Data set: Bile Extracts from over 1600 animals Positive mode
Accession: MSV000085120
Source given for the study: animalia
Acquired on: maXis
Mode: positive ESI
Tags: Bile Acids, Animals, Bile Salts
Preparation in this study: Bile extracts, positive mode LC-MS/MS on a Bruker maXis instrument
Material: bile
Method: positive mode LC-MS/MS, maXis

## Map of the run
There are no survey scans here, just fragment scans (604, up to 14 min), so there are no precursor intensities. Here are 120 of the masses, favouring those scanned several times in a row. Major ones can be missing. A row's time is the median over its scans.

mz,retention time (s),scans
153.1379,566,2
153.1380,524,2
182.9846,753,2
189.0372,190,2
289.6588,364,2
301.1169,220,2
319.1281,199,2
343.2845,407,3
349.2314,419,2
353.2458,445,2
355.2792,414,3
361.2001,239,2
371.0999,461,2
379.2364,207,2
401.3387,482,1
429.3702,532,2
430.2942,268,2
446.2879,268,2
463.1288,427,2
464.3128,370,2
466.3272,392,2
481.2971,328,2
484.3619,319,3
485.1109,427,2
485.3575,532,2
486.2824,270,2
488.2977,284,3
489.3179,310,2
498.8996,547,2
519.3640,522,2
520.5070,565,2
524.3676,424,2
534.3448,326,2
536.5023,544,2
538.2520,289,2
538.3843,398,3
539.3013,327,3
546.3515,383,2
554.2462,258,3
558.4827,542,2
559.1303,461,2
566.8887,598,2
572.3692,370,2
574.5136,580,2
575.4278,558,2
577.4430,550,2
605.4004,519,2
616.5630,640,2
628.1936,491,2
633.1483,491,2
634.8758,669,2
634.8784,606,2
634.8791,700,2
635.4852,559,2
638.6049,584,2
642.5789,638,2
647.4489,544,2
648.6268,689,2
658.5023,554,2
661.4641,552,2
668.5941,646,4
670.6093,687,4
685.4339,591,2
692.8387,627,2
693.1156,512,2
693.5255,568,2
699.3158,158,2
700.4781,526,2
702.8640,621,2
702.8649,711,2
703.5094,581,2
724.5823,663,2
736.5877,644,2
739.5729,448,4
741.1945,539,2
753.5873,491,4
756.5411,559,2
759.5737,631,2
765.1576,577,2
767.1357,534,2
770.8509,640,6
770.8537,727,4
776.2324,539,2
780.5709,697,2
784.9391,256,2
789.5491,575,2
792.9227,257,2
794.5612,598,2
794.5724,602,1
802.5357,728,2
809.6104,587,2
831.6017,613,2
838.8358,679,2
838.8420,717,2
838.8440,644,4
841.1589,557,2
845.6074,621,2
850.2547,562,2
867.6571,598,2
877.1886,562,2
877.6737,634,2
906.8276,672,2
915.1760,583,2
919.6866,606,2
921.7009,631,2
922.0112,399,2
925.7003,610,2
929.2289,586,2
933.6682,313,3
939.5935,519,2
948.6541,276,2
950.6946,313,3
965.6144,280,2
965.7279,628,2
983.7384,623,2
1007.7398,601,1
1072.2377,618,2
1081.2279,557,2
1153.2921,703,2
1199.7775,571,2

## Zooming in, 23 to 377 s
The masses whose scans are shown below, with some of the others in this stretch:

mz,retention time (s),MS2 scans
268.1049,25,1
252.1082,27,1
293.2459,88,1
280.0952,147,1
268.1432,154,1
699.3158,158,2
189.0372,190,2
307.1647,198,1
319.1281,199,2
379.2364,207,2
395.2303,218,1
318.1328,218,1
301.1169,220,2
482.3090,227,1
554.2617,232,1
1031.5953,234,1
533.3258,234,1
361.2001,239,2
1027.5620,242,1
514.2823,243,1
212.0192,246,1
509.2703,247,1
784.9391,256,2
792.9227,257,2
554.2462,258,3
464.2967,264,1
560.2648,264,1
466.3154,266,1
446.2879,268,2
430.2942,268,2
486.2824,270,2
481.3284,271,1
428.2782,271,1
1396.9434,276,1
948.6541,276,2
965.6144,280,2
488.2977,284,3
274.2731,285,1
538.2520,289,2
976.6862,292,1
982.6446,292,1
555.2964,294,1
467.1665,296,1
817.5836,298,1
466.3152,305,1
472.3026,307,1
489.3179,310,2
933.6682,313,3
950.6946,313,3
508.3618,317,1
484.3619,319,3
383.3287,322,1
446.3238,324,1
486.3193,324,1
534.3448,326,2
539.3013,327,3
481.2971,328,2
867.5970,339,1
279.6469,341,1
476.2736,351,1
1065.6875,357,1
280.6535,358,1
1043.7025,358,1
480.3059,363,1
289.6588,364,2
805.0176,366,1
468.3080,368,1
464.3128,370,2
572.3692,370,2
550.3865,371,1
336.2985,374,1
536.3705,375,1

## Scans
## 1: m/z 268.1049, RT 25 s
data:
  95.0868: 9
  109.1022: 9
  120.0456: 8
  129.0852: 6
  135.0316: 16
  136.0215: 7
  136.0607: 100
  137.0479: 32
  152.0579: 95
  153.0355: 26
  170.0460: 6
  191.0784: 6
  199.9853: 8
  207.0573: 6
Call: Composition C10H14N5O4+; not identified further.
Assigned peaks:
  135.0316 C7H5NO2+•
  136.0607 C5H6N5+
  152.0579 C7H8N2O2+•
Candidates for C10H13N5O4 [M+H]+, with the chance of each:
  2'-Deoxyguanosine, N=c1nc(O)c2ncn(C3CC(O)C(CO)O3)c2[nH]1, p=13%
  Adenosine, Nc1ncnc2c1ncn2C1OC(CO)C(O)C1O, p=7%
  Nc1nc(=O)c2ncn(C3OC(CO)CC3O)c2[nH]1, p=5%
  Oxetanocin G, N=c1nc(O)c2ncn(C3OC(CO)C3CO)c2[nH]1, p=3%
  something else, p=72%

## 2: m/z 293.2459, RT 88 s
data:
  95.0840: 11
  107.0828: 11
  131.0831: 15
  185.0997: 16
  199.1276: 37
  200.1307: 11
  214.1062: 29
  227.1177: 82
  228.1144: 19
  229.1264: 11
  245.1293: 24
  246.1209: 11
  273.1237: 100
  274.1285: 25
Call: Tentative composition C19H33O2+. Some main peaks are unassigned, so the spectrum may be mixed.

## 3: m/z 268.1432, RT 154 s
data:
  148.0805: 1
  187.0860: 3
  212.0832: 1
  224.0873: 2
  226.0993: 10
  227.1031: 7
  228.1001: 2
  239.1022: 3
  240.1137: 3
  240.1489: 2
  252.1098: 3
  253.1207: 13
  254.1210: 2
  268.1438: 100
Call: Likely formula C16H17N3O ([M+H]+, ion C16H18N3O+).
Assigned peaks:
  187.0860 C11H11N2O+ (loss of C5H7N)
  227.1031 C13H13N3O+•
  240.1137 C14H14N3O+ (loss of C2H4)
  240.1489 C15H18N3+ (loss of CO)
  253.1207 C15H15N3O+•
  268.1438 C16H18N3O+ precursor

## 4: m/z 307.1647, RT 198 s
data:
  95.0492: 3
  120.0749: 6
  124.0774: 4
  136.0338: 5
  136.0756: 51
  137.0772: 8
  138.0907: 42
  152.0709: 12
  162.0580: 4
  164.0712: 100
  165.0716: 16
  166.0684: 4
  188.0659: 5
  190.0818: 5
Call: Composition C16H23N2O4+; not identified further.
Assigned peaks:
  136.0756 C8H10NO+
  138.0907 C8H12NO+
  152.0709 C8H10NO2+
  164.0712 C9H10NO2+

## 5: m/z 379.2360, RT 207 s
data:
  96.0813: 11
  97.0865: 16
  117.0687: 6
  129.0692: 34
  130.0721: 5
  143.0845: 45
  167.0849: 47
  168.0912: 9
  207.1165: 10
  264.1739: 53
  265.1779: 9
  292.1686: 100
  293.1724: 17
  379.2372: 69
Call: Neutral formula C24H30N2O2 ([M+H]+); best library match doxapram, SMILES CCN1CC(CCN2CCOCC2)C(c2ccccc2)(c2ccccc2)C1=O.
Assigned peaks:
  96.0813 C6H10N+
  117.0687 C9H9+
  129.0692 C10H9+
  143.0845 C11H11+
  167.0849 C13H11+
  207.1165 C16H15+
  264.1739 C19H22N+
  292.1686 C20H22NO+ from *CCC1CN(CC)C(=O)C1(c1ccccc1)c1ccccc1
  379.2372 C24H31N2O2+ precursor

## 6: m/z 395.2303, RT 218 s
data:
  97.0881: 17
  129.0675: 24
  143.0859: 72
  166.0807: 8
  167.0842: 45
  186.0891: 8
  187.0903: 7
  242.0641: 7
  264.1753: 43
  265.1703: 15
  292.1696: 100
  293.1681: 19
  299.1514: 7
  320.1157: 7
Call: Composition C24H31N2O3+; not identified further.
Assigned peaks:
  143.0859 C11H11+
  167.0842 C13H11+
  264.1753 C19H22N+
  265.1703 C18H21N2+
  292.1696 C20H22NO+
  299.1514 C21H19N2+

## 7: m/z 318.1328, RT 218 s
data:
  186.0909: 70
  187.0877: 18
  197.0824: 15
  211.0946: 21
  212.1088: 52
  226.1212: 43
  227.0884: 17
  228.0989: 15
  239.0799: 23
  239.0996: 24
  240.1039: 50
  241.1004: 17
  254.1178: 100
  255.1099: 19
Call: Likely formula C17H19NO5 ([M+H]+, ion C17H20NO5+).
Assigned peaks:
  186.0909 C12H12NO+
  197.0824 C13H11NO+•
  211.0946 C11H15O4+
  226.1212 C15H16NO+ (loss of C2H4O4)
  228.0989 C11H16O5+•
  254.1178 C16H16NO2+ (loss of CH2O2 + H2O)
  255.1099 C12H17NO5+•

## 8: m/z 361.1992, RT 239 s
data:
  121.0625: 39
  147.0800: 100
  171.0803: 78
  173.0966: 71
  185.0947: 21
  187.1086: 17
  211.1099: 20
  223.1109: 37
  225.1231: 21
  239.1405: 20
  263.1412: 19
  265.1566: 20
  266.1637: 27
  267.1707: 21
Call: Tentative: prednisolone (C21H28O5, [M+H]+), CC12C=CC(=O)C=C1CCC1C2C(O)CC2(C)C1CCC2(O)C(=O)CO, or a close isomer. Could also be Aldosterone (CC12CCC(=O)C=C1CCC1C2C(O)CC2(C=O)C(C(=O)CO)CCC12).
Assigned peaks:
  147.0800 C10H11O+
  171.0803 C12H11O+
  173.0966 C12H13O+
  185.0947 C13H13O+
  211.1099 C15H15O+
  239.1405 C17H19O+
  263.1412 C19H19O+
  265.1566 C19H21O+
  266.1637 C19H22O+•

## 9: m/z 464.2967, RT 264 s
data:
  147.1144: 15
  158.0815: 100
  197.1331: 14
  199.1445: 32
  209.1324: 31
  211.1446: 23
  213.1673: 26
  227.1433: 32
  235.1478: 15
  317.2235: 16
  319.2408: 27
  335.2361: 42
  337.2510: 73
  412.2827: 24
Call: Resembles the [M+H-H2O]+ spectrum of glycocholic acid (CC(CCC(=O)NCC(=O)O)C1CCC2C3C(O)CC4CC(O)CCC4(C)C3CC(O)C12C, m/z 448.3057); the precursor differs by +O. Ion formula C26H42NO6+. The link is tentative.
Assigned peaks:
  158.0815 C7H12NO3+
  197.1331 C15H17+
  209.1324 C16H17+
  227.1433 C16H19O+
  319.2408 C24H31+
  335.2361 C24H31O+
  337.2510 C24H33O+

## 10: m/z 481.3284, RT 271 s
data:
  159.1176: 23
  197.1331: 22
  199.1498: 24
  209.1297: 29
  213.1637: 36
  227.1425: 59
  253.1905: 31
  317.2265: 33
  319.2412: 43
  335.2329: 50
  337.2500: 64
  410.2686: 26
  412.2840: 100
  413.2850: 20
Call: Tentative composition C26H45N2O6+. Another ion of the same compound would help confirm this.
Assigned peaks:
  197.1331 C15H17+
  213.1637 C16H21+
  227.1425 C16H19O+
  253.1905 C14H25N2O2+
  317.2265 C24H29+
  319.2412 C24H31+
  337.2500 C24H33O+
  410.2686 C26H36NO3+

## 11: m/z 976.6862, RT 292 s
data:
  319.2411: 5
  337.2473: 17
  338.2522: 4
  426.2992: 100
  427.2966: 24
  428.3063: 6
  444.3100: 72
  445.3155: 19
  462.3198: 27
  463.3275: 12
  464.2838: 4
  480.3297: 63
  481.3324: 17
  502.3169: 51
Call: Tentative composition C54H94N3O12+. Another ion of the same compound would help confirm this.
Assigned peaks:
  319.2411 C24H31+
  337.2473 C19H33N2O3+
  426.2992 C27H40NO3+
  444.3100 C27H42NO4+
  462.3198 C27H44NO5+

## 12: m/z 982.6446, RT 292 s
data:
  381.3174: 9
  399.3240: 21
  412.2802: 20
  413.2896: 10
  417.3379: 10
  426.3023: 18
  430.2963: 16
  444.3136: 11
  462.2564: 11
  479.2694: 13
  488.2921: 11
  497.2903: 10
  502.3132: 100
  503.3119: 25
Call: Tentative composition C54H90N2NaO12+. What was isolated is the M+1 isotope of that ion.

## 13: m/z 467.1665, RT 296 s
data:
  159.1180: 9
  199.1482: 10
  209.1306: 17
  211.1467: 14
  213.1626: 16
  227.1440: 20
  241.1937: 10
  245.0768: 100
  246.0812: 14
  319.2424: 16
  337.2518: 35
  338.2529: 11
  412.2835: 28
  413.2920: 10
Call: Tentative composition C24H28NaO8+.
Assigned peaks:
  199.1482 C15H19+
  211.1467 C16H19+
  213.1626 C16H21+
  241.1937 C18H25+
  245.0768 C12H14NaO4+

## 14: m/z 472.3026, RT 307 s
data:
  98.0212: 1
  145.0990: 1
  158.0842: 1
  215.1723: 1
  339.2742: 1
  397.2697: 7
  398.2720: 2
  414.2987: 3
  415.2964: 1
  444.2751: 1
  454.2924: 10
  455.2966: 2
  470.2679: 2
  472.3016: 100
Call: Tentatively glycodeoxycholic acid, CC(CCC(=O)NCC(=O)O)C1CCC2C3CCC4CC(O)CCC4(C)C3CC(O)C12C (C26H43NO5, [M+Na]+).
Assigned peaks:
  98.0212 C2H5NNaO2+
  397.2697 C24H38NaO3+ (loss of C2H5NO2)
  454.2924 C26H41NNaO4+ (loss of H2O)
  472.3016 C26H43NNaO5+ precursor
Candidates for C26H43NO5 [M+Na]+, with the chance of each:
  glycodeoxycholic acid, CC(CCC(=O)NCC(=O)O)C1CCC2C3CCC4CC(O)CCC4(C)C3CC(O)C12C, p=58%
  CC(CCC(=O)NCC(=O)O)C1CCC2C3C(O)CC4CCCCC4(C)C3CC(O)C12C (in silico), p=3%
  something else, p=39%

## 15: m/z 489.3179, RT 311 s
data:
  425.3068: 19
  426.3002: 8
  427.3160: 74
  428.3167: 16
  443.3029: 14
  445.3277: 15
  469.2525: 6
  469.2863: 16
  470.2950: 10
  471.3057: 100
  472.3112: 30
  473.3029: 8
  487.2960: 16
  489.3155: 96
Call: Likely formula C27H46O6 ([M+Na]+, ion C27H46NaO6+). Likely class: Steroids and steroid derivatives.
Assigned peaks:
  427.3160 C26H44NaO3+ (loss of CH2O3)
  445.3277 C26H46NaO4+ (loss of CO2)
  471.3057 C27H44NaO5+ (loss of H2O)
  489.3155 C27H46NaO6+ precursor
Candidates for C27H46O6 [M+Na]+, with the chance of each:
  CC(CCC(O)C(C)C(=O)O)C1CCC2C3C(O)CC4CC(O)CCC4(C)C3CC(O)C12C, p=7%
  CC(CCCC(C)(O)C(=O)O)C1CCC2C3C(O)CC4CC(O)CCC4(C)C3CC(O)C12C, p=5%
  something else, p=88%

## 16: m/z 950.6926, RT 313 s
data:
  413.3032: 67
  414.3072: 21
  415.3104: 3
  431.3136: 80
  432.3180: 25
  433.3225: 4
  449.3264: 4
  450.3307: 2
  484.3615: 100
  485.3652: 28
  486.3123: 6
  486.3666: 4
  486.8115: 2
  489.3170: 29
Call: Elutes with scan 15, and together they fit one molecule, C27H46O6, as [M+Na]+ there and [2M+NH4]+ here. [2M+NH4]+ of C27H46O6; a weak lead is CC(CCCC(CO)C(=O)O)C1CCC2C3C(O)CC4CC(O)CCC4(C)C3CC(O)C12C or something close to it. Likely class: Steroids and steroid derivatives. Another ion of the same compound would help confirm this.
Assigned peaks:
  413.3032 C27H41O3+
  431.3136 C27H43O4+
  449.3264 C27H45O5+
  484.3615 C27H50NO6+
  486.3123 C36H40N+

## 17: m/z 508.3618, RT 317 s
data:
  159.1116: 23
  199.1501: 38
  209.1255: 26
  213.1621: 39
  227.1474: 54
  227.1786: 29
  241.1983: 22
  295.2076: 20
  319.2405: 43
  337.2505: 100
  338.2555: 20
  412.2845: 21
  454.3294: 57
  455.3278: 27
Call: Tentative composition C29H50NO6+. A better scan would help confirm this.

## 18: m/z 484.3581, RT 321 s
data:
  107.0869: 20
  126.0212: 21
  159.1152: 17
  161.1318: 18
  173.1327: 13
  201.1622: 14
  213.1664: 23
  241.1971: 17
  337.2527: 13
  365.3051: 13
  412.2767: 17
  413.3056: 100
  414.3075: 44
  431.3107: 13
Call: Tentative composition C27H50NO6+. A better scan would help confirm this.
Assigned peaks:
  159.1152 C12H15+
  161.1318 C12H17+
  173.1327 C13H17+
  201.1622 C15H21+
  337.2527 C24H33O+
  365.3051 C23H41O3+
  413.3056 C27H41O3+
  431.3107 C27H43O4+ (loss of 2 H2O + NH3)
Candidates for C27H46O6 [M+NH4]+, with the chance of each:
  CC(CCC(O)C(C)C(=O)O)C1CCC2C3C(O)CC4CC(O)CCC4(C)C3CC(O)C12C, p=12%
  CC(CCCC(CO)C(=O)O)C1CCC2C3C(O)CC4CC(O)CCC4(C)C3CC(O)C12C, p=12%
  CC(CC(O)CC(C)C1CCC2C3C(O)CC4CC(O)CCC4(C)C3CC(O)C12C)C(=O)O, p=7%
  CC(CCC(O)C(C)C1CCC2C3C(O)CC4CC(O)CCC4(C)C3CC(O)C12C)C(=O)O, p=5%
  COCCOC(=O)CCC(C)C1CCC2C3C(O)CC4CC(O)CCC4(C)C3CC(O)C12C, p=5%
  something else, p=59%

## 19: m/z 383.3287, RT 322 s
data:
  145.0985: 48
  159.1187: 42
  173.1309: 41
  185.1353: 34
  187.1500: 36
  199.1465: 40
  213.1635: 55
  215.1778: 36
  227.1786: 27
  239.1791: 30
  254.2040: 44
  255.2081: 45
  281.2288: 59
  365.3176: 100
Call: Likely formula C27H46O3 ([M+H-2H2O]+, ion C27H43O+). Likely class: Steroids and steroid derivatives.
Assigned peaks:
  173.1309 C13H17+
  199.1465 C15H19+
  213.1635 C16H21+
  215.1778 C16H23+
  227.1786 C17H23+
  239.1791 C18H23+
  255.2081 C19H27+
  365.3176 C27H41+ (loss of H2O)
Candidates for C27H46O3 [M+H-2H2O]+, with the chance of each:
  CC(C)=CCCC(C)C1CCC2C3C(O)CC4CC(O)CCC4(C)C3CC(O)C12C, p=11%
  something else, p=89%

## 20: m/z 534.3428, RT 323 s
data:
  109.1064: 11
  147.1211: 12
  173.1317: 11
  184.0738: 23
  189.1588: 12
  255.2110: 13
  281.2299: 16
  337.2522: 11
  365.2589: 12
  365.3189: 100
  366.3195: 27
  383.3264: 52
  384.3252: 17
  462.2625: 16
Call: Tentative composition C27H52NO7S+.

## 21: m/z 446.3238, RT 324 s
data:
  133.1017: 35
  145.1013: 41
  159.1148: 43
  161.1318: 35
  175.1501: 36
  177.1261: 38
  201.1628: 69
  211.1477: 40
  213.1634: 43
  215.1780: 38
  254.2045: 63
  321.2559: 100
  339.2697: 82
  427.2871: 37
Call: Likely Alanine conjugated chenodeoxycholic acid, CC(NC(=O)CCC(C)C1CCC2C3C(O)CC4CC(O)CCC4(C)C3CCC12C)C(=O)O or a close isomer (C27H45NO5, [M+H-H2O]+). Likely class: Steroids and steroid derivatives.
Assigned peaks:
  133.1017 C10H13+
  145.1013 C11H13+
  161.1318 C12H17+
  177.1261 C12H17O+
  201.1628 C15H21+
  211.1477 C16H19+
  213.1634 C16H21+
  215.1780 C16H23+
  321.2559 C24H33+

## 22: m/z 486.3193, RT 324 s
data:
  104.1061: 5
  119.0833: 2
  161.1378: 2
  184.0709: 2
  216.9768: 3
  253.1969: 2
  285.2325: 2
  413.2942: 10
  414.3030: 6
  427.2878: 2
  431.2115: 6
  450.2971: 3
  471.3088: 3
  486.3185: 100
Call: Tentative composition C29H44NO5+.

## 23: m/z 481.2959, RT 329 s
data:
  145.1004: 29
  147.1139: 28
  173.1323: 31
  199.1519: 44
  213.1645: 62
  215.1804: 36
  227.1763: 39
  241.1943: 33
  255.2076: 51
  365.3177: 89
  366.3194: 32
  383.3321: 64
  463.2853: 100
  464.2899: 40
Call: Likely formula C27H48O7S ([M+H-2H2O]+, ion C27H45O5S+). Likely class: Steroids and steroid derivatives. A better scan would help confirm this.
Assigned peaks:
  145.1004 C11H13+
  173.1323 C13H17+
  199.1519 C12H23S+
  213.1645 C16H21+
  215.1804 C13H27S+
  241.1943 C18H25+
  383.3321 C27H43O+ (loss of H2O4S)
  463.2853 C27H43O4S+ (loss of H2O)

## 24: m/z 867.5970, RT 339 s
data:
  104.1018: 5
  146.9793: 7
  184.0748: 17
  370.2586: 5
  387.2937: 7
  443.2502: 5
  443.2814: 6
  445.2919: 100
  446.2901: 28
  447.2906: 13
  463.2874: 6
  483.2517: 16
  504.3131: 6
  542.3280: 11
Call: Tentative composition C50H84NaO10+.
Assigned peaks:
  443.2814 C20H43O10+
  483.2517 C23H40NaO9+

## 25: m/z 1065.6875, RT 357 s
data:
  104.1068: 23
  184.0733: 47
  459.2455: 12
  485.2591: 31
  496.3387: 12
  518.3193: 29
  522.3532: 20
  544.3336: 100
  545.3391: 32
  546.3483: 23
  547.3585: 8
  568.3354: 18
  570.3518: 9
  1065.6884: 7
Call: Composition C52H104N2NaO14P2+; not identified further. Some main peaks are unassigned, so the spectrum may be mixed.

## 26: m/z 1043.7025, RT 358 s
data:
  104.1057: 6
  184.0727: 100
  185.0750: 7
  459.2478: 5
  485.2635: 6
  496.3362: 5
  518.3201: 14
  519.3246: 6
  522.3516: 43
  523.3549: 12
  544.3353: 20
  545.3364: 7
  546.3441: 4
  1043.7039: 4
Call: Likely the lipid LPC 18:1 (C26H52NO7P, [2M+H]+). Another ion of the same compound would help confirm this.
Assigned peaks:
  104.1057 C5H14NO+
  184.0727 C5H15NO4P+
  1043.7039 C52H105N2O14P2+ precursor

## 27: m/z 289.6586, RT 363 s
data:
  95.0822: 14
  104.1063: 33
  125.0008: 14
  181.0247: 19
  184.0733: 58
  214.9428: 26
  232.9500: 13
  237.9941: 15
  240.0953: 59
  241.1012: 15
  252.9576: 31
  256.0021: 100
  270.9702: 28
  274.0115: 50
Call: Not annotated.

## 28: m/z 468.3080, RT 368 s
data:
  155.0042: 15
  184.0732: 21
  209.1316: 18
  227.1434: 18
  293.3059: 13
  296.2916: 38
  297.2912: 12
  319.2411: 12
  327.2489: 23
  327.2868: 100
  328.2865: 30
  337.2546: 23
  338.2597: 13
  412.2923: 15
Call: Tentative composition C22H47NO7P+. Likely class: Glycerophospholipids.
Assigned peaks:
  184.0732 C5H15NO4P+
  209.1316 C16H17+
  227.1434 C16H19O+
  296.2916 C19H38NO+
  327.2868 C20H39O3+

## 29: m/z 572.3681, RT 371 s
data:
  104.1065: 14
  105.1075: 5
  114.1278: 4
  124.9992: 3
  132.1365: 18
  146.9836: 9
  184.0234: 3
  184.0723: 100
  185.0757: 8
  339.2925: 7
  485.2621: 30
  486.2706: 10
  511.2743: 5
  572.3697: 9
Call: Composition C28H56NNaO7P+; not identified further. Likely class: Glycerophospholipids. Another ion of the same compound would help confirm this.
Assigned peaks:
  104.1065 C5H14NO+
  114.1278 C7H16N+
  132.1365 C7H18NO+
  146.9836 C4H4O4P+
  485.2621 C23H43NaO7P+ (loss of C5H13N)
  572.3697 C28H56NNaO7P+ precursor

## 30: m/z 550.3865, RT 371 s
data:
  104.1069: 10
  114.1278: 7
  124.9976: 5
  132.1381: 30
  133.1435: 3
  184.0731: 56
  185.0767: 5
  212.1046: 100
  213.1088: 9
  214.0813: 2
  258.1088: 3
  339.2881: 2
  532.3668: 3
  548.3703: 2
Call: [M+H]+ of LPC 20:1, C28H56NO7P (rule-based lipid annotation).
Assigned peaks:
  104.1069 C5H14NO+
  114.1278 C7H16N+
  132.1381 C7H18NO+
  184.0731 C5H15NO4P+

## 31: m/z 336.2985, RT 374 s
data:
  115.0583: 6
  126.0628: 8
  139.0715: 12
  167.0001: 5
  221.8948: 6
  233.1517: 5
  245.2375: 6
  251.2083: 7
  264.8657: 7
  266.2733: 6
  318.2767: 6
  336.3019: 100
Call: Tentative composition C20H38N3O+. A better scan would help confirm this.

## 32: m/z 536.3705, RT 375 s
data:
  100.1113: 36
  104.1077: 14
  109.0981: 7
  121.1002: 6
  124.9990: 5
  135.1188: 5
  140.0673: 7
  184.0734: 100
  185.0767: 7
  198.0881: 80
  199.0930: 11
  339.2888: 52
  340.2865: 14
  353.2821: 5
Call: Lipid: LPC 19:1 (C27H54NO7P, [M+H]+).
Assigned peaks:
  100.1113 C6H14N+
  104.1077 C5H14NO+
  121.1002 C9H13+
  124.9990 C2H6O4P+
  184.0734 C5H15NO4P+
  198.0881 C6H17NO4P+
  339.2888 C21H39O3+

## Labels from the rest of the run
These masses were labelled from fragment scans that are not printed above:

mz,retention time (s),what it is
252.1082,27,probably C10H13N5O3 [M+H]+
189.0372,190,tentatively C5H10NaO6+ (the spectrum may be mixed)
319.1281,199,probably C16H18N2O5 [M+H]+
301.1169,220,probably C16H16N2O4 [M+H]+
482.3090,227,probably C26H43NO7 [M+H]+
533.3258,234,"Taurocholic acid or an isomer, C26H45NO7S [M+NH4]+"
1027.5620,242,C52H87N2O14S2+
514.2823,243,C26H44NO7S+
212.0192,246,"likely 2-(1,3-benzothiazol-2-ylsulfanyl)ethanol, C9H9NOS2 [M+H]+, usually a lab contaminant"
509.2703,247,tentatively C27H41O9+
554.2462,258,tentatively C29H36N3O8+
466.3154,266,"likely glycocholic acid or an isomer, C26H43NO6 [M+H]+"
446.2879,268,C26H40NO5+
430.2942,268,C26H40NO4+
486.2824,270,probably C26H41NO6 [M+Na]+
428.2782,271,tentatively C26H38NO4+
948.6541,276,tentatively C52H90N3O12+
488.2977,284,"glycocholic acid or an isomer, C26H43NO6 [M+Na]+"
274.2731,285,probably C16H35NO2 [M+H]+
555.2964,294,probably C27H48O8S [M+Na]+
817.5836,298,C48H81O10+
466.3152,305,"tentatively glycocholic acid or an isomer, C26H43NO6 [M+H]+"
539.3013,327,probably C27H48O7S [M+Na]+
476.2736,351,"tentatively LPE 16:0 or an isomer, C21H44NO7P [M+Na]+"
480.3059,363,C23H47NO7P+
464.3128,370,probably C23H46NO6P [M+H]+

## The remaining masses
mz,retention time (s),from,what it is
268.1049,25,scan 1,C10H14N5O4+
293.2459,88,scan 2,tentatively C19H33O2+ (the spectrum may be mixed)
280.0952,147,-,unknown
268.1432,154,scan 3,probably C16H17N3O [M+H]+
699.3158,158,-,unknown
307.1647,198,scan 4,C16H23N2O4+
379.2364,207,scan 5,"putatively doxapram, C24H30N2O2 [M+H]+"
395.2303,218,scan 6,C24H31N2O3+
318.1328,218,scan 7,probably C17H19NO5 [M+H]+
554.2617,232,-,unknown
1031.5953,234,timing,probably [2M+H]+ of the molecule that gives 533.3258 (Taurocholic acid or an isomer)
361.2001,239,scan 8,"tentatively prednisolone or an isomer, C21H28O5 [M+H]+"
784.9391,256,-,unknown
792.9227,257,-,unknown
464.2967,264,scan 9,C26H42NO6+
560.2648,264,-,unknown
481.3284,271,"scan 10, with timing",probably [M+NH4]+ of the molecule that gives 486.2824 (C26H41NO6)
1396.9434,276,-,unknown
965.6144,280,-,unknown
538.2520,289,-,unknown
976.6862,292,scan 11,tentatively C54H94N3O12+
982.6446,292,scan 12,perhaps an isotope peak of C54H90N2NaO12+
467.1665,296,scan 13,tentatively C24H28NaO8+
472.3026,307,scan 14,"tentatively glycodeoxycholic acid, C26H43NO5 [M+Na]+"
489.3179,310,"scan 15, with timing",probably [M+Na]+ of the molecule that gives 950.6946 (C27H46O6)
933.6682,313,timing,probably [2M+H]+ of the molecule that gives 950.6946 (C27H46O6)
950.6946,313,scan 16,"tentatively CC(CCCC(CO)C(=O)O)C1CCC2C3C(O)CC4CC(O)CCC4(C)C3CC(O)C12C or an isomer, C27H46O6 [2M+NH4]+"
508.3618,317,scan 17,tentatively C29H50NO6+
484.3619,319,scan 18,tentatively C27H50NO6+
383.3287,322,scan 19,probably C27H46O3 [M+H-2H2O]+
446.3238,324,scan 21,"likely Alanine conjugated chenodeoxycholic acid or an isomer, C27H45NO5 [M+H-H2O]+"
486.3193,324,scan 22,tentatively C29H44NO5+
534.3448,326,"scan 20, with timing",probably [M+NH4]+ of the molecule that gives 539.3013 (C27H48O7S)
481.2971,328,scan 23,probably C27H48O7S [M+H-2H2O]+
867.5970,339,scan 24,tentatively C50H84NaO10+
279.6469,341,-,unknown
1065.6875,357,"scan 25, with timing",probably [2M+Na]+ of the molecule that gives 1043.7025 (likely LPC 18:1)
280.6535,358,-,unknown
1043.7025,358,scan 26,"likely LPC 18:1, C26H52NO7P [2M+H]+"
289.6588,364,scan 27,unknown
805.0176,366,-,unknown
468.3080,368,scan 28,tentatively C22H47NO7P+
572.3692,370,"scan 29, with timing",probably [M+Na]+ of the molecule that gives 550.3865 (LPC 20:1)
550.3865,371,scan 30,"LPC 20:1, C28H56NO7P [M+H]+"
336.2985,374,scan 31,tentatively C20H38N3O+
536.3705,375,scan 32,"LPC 19:1, C27H54NO7P [M+H]+"

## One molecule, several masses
- At 234 s, 2 masses probably come from one molecule, Taurocholic acid or an isomer (C26H45NO7S): 533.3258 [M+NH4]+ and 1031.5953 [2M+H]+.
- At 270 s, 2 masses probably come from one molecule, C26H41NO6: 486.2824 [M+Na]+ and 481.3284 [M+NH4]+.
- At 313 s, 3 masses probably come from one molecule, tentatively CC(CCCC(CO)C(=O)O)C1CCC2C3C(O)CC4CC(O)CCC4(C)C3CC(O)C12C or an isomer (C27H46O6): 950.6946 [2M+NH4]+, 489.3179 [M+Na]+ and 933.6682 [2M+H]+.
- At 327 s, 2 masses probably come from one molecule, C27H48O7S: 539.3013 [M+Na]+ and 534.3448 [M+NH4]+.
- At 358 s, 2 masses probably come from one molecule, likely LPC 18:1 (C26H52NO7P): 1043.7025 [2M+H]+ and 1065.6875 [2M+Na]+.
- At 371 s, 2 masses probably come from one molecule, LPC 20:1 (C28H56NO7P): 550.3865 [M+H]+ and 572.3692 [M+Na]+.